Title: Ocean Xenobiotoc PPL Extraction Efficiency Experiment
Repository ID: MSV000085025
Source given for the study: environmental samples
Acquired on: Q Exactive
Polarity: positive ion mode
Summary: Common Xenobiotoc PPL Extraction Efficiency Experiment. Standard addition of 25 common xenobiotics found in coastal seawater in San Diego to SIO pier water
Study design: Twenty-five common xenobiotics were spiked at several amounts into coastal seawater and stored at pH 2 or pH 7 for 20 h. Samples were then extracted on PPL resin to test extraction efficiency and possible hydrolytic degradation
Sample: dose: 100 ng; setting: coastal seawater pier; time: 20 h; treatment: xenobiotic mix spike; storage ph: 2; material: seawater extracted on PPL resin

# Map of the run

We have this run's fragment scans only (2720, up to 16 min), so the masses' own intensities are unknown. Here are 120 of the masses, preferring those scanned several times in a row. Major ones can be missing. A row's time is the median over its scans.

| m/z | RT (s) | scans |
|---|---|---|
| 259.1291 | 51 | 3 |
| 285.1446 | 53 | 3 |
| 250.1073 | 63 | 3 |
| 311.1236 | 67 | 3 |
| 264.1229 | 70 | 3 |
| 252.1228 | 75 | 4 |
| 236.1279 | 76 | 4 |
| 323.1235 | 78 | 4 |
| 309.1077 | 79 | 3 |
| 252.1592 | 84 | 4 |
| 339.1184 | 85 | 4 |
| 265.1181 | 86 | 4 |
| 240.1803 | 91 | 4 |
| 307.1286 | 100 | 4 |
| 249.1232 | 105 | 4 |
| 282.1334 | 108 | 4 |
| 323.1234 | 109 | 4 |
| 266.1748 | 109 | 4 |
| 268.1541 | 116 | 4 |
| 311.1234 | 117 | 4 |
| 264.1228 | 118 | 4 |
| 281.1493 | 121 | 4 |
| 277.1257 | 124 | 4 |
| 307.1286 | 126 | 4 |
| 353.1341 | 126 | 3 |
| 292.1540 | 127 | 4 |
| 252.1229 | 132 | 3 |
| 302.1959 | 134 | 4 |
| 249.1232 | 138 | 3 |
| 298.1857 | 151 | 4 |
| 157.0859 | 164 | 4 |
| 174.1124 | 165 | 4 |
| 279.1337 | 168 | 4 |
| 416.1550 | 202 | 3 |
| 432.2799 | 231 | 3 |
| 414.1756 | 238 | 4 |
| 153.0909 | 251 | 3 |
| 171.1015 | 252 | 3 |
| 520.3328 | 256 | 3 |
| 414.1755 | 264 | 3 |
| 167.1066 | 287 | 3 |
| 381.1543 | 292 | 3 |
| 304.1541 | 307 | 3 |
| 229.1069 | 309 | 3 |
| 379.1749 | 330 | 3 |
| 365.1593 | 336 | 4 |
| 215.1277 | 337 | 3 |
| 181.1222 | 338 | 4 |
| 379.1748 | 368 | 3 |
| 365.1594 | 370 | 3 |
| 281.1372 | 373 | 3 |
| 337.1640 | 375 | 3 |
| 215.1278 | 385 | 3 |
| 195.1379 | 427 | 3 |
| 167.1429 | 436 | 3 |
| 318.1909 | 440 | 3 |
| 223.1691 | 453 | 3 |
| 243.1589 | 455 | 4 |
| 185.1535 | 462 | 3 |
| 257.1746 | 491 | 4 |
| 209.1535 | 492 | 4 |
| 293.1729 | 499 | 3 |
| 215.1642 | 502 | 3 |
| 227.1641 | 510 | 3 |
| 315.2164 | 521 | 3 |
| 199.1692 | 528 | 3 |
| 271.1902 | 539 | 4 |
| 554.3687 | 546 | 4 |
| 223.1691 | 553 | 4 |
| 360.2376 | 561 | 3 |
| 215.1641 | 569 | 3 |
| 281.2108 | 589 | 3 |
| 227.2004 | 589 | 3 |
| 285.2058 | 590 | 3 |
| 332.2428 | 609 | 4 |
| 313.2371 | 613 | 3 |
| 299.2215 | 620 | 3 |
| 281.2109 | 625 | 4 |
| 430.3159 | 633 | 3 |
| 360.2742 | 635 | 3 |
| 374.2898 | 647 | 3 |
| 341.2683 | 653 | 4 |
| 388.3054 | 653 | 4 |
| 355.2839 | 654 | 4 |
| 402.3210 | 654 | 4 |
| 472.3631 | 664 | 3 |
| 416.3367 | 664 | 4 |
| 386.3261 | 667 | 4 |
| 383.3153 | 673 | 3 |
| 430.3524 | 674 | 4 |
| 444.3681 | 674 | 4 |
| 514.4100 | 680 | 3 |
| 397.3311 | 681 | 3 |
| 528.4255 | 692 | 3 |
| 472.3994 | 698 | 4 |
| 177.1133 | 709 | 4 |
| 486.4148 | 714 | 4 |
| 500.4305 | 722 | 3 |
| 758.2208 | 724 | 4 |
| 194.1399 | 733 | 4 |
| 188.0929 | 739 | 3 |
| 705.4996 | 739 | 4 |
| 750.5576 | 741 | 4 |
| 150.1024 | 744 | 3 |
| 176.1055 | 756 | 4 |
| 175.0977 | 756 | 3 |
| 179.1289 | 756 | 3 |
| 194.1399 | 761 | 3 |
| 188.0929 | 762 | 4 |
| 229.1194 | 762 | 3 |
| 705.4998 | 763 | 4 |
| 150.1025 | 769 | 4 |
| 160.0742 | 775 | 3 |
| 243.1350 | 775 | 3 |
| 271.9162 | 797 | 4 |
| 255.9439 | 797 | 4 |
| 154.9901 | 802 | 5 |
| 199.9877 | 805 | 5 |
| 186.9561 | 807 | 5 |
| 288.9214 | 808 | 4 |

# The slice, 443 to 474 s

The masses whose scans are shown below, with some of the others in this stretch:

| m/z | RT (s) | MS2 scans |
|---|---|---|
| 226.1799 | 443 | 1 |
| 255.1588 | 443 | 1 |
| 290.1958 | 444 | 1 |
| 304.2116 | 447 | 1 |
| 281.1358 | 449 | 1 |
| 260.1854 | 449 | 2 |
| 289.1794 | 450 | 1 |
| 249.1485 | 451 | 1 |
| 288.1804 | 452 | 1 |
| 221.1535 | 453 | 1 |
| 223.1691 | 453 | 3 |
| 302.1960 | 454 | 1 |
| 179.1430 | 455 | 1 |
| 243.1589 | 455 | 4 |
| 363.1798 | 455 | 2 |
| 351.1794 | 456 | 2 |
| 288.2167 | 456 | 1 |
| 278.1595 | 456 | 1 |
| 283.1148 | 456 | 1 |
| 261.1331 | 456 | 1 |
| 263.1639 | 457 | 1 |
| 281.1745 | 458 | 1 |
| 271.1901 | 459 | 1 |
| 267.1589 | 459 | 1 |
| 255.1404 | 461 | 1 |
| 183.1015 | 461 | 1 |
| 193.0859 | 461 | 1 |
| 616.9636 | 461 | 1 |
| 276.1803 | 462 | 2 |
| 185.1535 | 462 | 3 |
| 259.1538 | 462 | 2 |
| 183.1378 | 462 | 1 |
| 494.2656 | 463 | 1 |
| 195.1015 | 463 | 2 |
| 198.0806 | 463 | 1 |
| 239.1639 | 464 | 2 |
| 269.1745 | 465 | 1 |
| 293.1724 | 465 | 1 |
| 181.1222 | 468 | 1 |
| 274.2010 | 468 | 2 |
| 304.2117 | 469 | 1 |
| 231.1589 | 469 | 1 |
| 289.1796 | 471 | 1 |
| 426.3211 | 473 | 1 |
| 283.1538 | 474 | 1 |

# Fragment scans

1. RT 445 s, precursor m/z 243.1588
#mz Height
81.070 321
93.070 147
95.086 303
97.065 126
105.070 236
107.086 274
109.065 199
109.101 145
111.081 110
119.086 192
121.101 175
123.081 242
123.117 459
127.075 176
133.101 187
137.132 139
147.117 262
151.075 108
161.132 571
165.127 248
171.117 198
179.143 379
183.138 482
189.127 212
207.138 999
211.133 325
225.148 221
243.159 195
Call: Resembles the [M+H]+ spectrum of 12-hydroxyjasmonic acid (O=C(O)CC1CCC(=O)C1CC=CCCO, m/z 227.1278); the precursor differs by +CH4. Likely C13H22O4, observed as [M+H]+. The formula is firmer than the structure.

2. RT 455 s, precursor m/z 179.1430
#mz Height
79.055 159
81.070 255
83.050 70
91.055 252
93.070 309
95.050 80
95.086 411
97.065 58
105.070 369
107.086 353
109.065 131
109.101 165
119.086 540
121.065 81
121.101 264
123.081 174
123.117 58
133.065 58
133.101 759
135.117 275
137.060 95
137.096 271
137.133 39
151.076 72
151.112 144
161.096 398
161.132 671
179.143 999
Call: The ion is C12H19O+. Estimated probability 1.00.

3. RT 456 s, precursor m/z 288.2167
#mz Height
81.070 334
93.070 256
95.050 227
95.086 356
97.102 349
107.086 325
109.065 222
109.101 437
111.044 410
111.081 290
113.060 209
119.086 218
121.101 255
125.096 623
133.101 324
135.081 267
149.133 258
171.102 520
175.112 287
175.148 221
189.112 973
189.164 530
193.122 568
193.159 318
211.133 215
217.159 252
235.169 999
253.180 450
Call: Fragment formulas: 235.169 C15H23O2+, 193.122 C12H17O2+, 189.112 C9H17O4+, 125.096 C8H13O+. The ion is C15H30NO4+. Estimated probability 1.00.

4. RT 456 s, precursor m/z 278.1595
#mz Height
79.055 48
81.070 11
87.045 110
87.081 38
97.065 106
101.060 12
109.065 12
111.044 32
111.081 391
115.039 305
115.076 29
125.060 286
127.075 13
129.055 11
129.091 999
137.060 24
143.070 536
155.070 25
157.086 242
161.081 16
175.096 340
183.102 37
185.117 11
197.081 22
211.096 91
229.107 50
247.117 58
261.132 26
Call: Fragments: 143.070 C7H11O3+, 129.091 C7H13O2+, 111.081 C7H11O+. Ion formula probably C12H24NO6+. Estimated probability 0.83.

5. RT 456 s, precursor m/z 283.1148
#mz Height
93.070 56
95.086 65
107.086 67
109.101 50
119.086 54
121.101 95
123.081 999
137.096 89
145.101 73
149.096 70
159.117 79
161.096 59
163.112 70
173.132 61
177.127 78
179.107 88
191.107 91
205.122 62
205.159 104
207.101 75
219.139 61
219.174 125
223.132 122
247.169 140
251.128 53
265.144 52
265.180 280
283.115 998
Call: The ion is C12H20NaO6+. This ion alone may not settle the call. Estimated probability 0.93.

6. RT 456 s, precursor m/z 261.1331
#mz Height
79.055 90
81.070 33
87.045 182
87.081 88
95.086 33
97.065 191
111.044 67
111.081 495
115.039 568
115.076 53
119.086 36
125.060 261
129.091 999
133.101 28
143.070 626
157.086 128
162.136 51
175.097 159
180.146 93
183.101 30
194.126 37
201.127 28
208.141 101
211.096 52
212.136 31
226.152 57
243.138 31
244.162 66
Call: Losses from the precursor: C5H8O4 to 129.091. Ion C12H21O6+, likely [M+H]+ of C12H20O6; structure open. Estimated probability 0.82.

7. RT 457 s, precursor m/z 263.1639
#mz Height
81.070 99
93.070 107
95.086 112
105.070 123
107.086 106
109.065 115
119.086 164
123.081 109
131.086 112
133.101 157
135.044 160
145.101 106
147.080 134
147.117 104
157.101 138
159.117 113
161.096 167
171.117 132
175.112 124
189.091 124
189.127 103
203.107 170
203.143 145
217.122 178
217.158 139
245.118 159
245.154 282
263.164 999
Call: The ion is C16H23O3+. Estimated probability 1.00.

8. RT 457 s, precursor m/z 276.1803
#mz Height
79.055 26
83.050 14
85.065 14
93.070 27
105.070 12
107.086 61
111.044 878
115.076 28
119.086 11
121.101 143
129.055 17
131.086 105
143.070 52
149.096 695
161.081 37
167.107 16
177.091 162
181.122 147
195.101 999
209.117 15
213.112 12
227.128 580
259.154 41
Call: Ion C13H26NO5+, likely [M+NH4]+ of C13H22O5; structure open. Estimated probability 0.99. Likely class: Fatty Acyls.
Chance of each structure for C13H22O5 [M+NH4]+: dimethyl 6-oxoundecanedioate, COC(=O)CCCCC(=O)CCCCC(=O)OC: 24%; something else: 76%

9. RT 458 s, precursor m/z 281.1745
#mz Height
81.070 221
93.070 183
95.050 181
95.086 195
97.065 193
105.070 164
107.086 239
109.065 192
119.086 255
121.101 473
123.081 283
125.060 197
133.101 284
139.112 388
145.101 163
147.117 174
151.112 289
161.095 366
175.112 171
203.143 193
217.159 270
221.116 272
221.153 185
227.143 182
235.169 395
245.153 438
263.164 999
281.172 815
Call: The ion is C16H25O4+. Estimated probability 1.00.
Chance of each structure for C16H24O4 [M+H]+: CC1CCCC=CC2CC(O)CC2C(O)C=CC(=O)O1: 6%; cyclohexadecane-1,2,9,10-tetrone, O=C1CCCCCCC(=O)C(=O)CCCCCCC1=O: 3%; something else: 91%

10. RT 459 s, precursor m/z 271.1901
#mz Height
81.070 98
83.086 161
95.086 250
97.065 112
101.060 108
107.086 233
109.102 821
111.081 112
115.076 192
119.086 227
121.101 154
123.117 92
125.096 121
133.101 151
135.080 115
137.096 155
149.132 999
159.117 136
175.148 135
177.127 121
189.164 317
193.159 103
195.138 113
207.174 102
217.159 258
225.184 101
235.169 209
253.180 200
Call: Ion C15H27O4+, likely [M+H]+ of C15H26O4; structure open. Estimated probability 0.92.

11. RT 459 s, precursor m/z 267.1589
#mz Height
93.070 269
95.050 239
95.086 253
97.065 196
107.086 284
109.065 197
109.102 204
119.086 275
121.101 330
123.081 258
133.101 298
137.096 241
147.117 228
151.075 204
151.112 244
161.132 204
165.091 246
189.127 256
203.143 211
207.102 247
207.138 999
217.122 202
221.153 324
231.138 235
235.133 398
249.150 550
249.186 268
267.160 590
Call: The ion is C15H23O4+. Estimated probability 1.00.

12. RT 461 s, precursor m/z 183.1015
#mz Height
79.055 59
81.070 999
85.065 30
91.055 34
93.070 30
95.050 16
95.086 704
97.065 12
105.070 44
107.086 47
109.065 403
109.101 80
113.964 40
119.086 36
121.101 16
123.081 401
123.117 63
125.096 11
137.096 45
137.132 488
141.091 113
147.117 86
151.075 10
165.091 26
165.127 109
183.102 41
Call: Assigned ions: 141.091 C8H13O2+, 109.065 C7H9O+, 95.086 C7H11+, 81.070 C6H9+. The ion is C10H15O3+. Estimated probability 0.99.

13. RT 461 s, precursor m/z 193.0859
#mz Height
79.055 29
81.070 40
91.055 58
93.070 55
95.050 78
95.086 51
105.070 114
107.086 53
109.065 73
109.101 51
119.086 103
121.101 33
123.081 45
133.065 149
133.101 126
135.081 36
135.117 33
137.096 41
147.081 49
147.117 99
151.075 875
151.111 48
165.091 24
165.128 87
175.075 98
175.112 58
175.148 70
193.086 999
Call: Fragments: 151.075 C9H11O2+, 133.065 C9H9O+, 105.070 C8H9+. The ion is C11H13O3+. Estimated probability 1.00.

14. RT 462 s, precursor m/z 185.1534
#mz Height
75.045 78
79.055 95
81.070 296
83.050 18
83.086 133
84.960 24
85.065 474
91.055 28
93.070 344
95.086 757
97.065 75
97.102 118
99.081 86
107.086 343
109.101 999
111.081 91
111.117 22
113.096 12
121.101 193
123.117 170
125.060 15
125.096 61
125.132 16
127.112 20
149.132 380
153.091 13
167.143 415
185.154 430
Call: Ion C11H21O2+, likely [M+H]+ of C11H20O2; structure open. Estimated probability 0.94.

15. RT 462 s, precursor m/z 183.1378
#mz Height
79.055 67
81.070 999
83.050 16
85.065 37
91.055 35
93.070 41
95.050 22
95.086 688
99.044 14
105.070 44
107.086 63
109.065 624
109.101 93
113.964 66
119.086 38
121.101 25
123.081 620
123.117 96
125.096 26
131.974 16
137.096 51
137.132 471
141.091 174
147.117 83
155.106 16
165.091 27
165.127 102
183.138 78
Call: Assigned product ions: 165.127 C11H17O+, 141.091 C8H13O2+, 137.132 C10H17+, 109.065 C7H9O+, 95.086 C7H11+, 81.070 C6H9+. The ion is C11H19O2+. Estimated probability 1.00.

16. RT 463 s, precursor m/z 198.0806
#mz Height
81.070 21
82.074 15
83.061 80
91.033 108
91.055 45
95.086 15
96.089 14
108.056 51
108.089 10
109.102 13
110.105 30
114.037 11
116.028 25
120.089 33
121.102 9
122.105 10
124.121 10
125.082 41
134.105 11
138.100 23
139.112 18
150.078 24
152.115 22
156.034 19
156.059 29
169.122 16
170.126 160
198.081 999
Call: Losses from the precursor: C3H6 to 156.034, CH4S to 150.078. Ion formula probably C7H12N5S+. This spectrum alone may not be enough to confirm it. Estimated probability 0.74.

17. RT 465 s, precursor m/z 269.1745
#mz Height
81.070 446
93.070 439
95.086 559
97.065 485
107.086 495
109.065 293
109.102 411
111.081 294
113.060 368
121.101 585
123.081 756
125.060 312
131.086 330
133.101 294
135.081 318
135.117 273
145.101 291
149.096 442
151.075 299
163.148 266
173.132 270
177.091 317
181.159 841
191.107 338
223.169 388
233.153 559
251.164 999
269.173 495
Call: Losses from the precursor: H2O to 251.164, 2 H2O to 233.153, CH2O2 to 223.169. Peaks explained: 233.153 C15H21O2+, 181.159 C12H21O+, 107.086 C8H11+, 97.065 C6H9O+, 95.086 C7H11+, 81.070 C6H9+. The ion is C15H25O4+. Estimated probability 1.00.

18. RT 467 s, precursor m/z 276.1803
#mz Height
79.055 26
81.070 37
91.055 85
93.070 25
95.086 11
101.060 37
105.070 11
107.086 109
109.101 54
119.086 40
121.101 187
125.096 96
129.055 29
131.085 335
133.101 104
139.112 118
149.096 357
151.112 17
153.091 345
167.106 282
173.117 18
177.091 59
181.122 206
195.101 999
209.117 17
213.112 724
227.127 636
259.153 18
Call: Assigned product ions: 227.127 C12H19O4+, 213.112 C11H17O4+, 195.101 C11H15O3+. Ion C13H26NO5+, likely [M+NH4]+ of C13H22O5; structure open. Estimated probability 0.96.
Chance of each structure for C13H22O5 [M+NH4]+: dimethyl 4-oxoundecanedioate, COC(=O)CCCCCCC(=O)CCC(=O)OC: 43%; dimethyl 6-oxoundecanedioate, COC(=O)CCCCC(=O)CCCCC(=O)OC: 9%; dimethyl 5-oxoundecanedioate, COC(=O)CCCCCC(=O)CCCC(=O)OC: 6%; dimethyl 2-(4-oxobutyl)heptanedioate, COC(=O)CCCCC(CCCC=O)C(=O)OC: 6%; something else: 36%

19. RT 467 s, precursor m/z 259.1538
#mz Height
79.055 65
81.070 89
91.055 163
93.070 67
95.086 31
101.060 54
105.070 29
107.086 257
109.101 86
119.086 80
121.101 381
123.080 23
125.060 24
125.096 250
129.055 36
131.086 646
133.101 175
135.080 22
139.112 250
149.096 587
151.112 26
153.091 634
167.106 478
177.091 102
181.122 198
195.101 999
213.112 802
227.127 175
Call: Appears at about the same time as scan 8, and together they fit one molecule, C13H22O5, as [M+NH4]+ there and [M+H]+ here. So this ion is probably C13H23O5+.

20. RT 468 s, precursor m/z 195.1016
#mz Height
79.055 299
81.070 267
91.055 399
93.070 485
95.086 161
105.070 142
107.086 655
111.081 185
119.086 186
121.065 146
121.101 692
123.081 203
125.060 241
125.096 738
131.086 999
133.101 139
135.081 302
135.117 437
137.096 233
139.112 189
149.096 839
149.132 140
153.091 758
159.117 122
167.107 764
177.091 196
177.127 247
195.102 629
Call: The ion is C11H15O3+. Estimated probability 1.00.

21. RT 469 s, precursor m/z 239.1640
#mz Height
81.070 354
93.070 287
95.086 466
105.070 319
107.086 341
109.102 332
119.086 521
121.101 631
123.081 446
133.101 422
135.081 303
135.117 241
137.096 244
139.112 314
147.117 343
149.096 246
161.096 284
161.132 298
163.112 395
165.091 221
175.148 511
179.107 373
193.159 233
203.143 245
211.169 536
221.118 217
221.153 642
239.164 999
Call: Fragments: 221.153 C14H21O2+, 175.148 C13H19+, 119.086 C9H11+, 95.086 C7H11+. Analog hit: 5-hydroxyculmorin | CC1(C)C(O)CCC2(C)C3C(O)CC2(C)C(O)C31 | [M+H-H2O]+ | delta +1.9793 | +O -CH2. Ion formula C14H23O3+. Treat the relationship as a lead only.

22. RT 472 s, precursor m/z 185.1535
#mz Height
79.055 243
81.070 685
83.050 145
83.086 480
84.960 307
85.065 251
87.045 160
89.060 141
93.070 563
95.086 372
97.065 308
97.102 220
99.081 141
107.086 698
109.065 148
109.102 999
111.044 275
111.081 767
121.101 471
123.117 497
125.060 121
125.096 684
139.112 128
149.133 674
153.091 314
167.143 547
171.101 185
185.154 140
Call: Ion C11H21O2+, likely [M+H]+ of C11H20O2; structure open. Estimated probability 0.87.

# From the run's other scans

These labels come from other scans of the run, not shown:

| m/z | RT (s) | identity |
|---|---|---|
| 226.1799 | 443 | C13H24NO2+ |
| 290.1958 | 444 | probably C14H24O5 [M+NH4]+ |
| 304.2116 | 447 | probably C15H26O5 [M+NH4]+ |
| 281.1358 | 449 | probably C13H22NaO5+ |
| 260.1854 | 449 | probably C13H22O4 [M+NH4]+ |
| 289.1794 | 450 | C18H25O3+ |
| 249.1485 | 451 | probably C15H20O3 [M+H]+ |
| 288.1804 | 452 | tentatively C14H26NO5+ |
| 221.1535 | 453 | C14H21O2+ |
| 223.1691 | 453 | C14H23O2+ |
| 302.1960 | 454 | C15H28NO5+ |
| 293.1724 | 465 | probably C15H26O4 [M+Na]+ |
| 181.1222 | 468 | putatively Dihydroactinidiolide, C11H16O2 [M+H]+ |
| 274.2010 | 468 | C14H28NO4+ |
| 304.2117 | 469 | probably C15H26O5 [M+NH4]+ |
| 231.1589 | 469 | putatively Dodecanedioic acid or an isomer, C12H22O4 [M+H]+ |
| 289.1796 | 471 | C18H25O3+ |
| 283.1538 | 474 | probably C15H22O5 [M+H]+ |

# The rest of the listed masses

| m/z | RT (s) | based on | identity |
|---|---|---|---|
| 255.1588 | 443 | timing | probably [M+H-H2O]+ of the molecule that gives 290.1958 (C14H24O5) |
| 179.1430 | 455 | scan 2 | C12H19O+ |
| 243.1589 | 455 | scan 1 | probably C13H22O4 [M+H]+ |
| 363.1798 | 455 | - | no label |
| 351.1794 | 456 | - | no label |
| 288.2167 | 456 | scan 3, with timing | probably [M+NH4]+ of the molecule that gives 271.1901 (C15H26O4) |
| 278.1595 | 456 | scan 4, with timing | probably [M+NH4]+ of the molecule that gives 261.1331 (C12H20O6) |
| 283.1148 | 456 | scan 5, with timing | probably [M+Na]+ of the molecule that gives 261.1331 (C12H20O6) |
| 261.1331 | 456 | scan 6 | probably C12H20O6 [M+H]+ |
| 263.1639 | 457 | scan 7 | C16H23O3+ |
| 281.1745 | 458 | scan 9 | C16H25O4+ |
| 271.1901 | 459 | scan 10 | probably C15H26O4 [M+H]+ |
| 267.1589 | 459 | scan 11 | C15H23O4+ |
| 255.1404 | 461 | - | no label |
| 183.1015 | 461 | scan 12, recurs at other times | C10H15O3+ (perhaps background, or a peak's tail) |
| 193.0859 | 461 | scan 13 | C11H13O3+ |
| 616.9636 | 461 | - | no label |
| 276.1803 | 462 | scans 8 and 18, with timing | probably [M+NH4]+ of the molecule that gives 259.1538 (C13H22O5) |
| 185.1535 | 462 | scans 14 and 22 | probably C11H20O2 [M+H]+ |
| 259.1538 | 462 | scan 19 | probably C13H22O5 [M+H]+ |
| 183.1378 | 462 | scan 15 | C11H19O2+ |
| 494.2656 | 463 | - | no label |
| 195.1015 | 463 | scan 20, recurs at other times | C11H15O3+ (perhaps background, or a peak's tail) |
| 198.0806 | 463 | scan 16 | tentatively C7H12N5S+ |
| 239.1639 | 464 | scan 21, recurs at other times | C14H23O3+ (perhaps background, or a peak's tail) |
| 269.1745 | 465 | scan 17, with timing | probably [M+H-H2O]+ of the molecule that gives 304.2117 (C15H26O5) |
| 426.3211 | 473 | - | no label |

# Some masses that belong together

- At 444 s, 2 masses probably come from one molecule, C14H24O5: 290.1958 [M+NH4]+ and 255.1588 [M+H-H2O]+.
- At 456 s, 3 masses probably come from one molecule, C12H20O6: 261.1331 [M+H]+, 283.1148 [M+Na]+ and 278.1595 [M+NH4]+.
- At 459 s, 2 masses probably come from one molecule, C15H26O4: 271.1901 [M+H]+ and 288.2167 [M+NH4]+.
- At 462 s, 2 masses probably come from one molecule, C13H22O5: 259.1538 [M+H]+ and 276.1803 [M+NH4]+.
- At 469 s, 2 masses probably come from one molecule, C15H26O5: 304.2117 [M+NH4]+ and 269.1745 [M+H-H2O]+.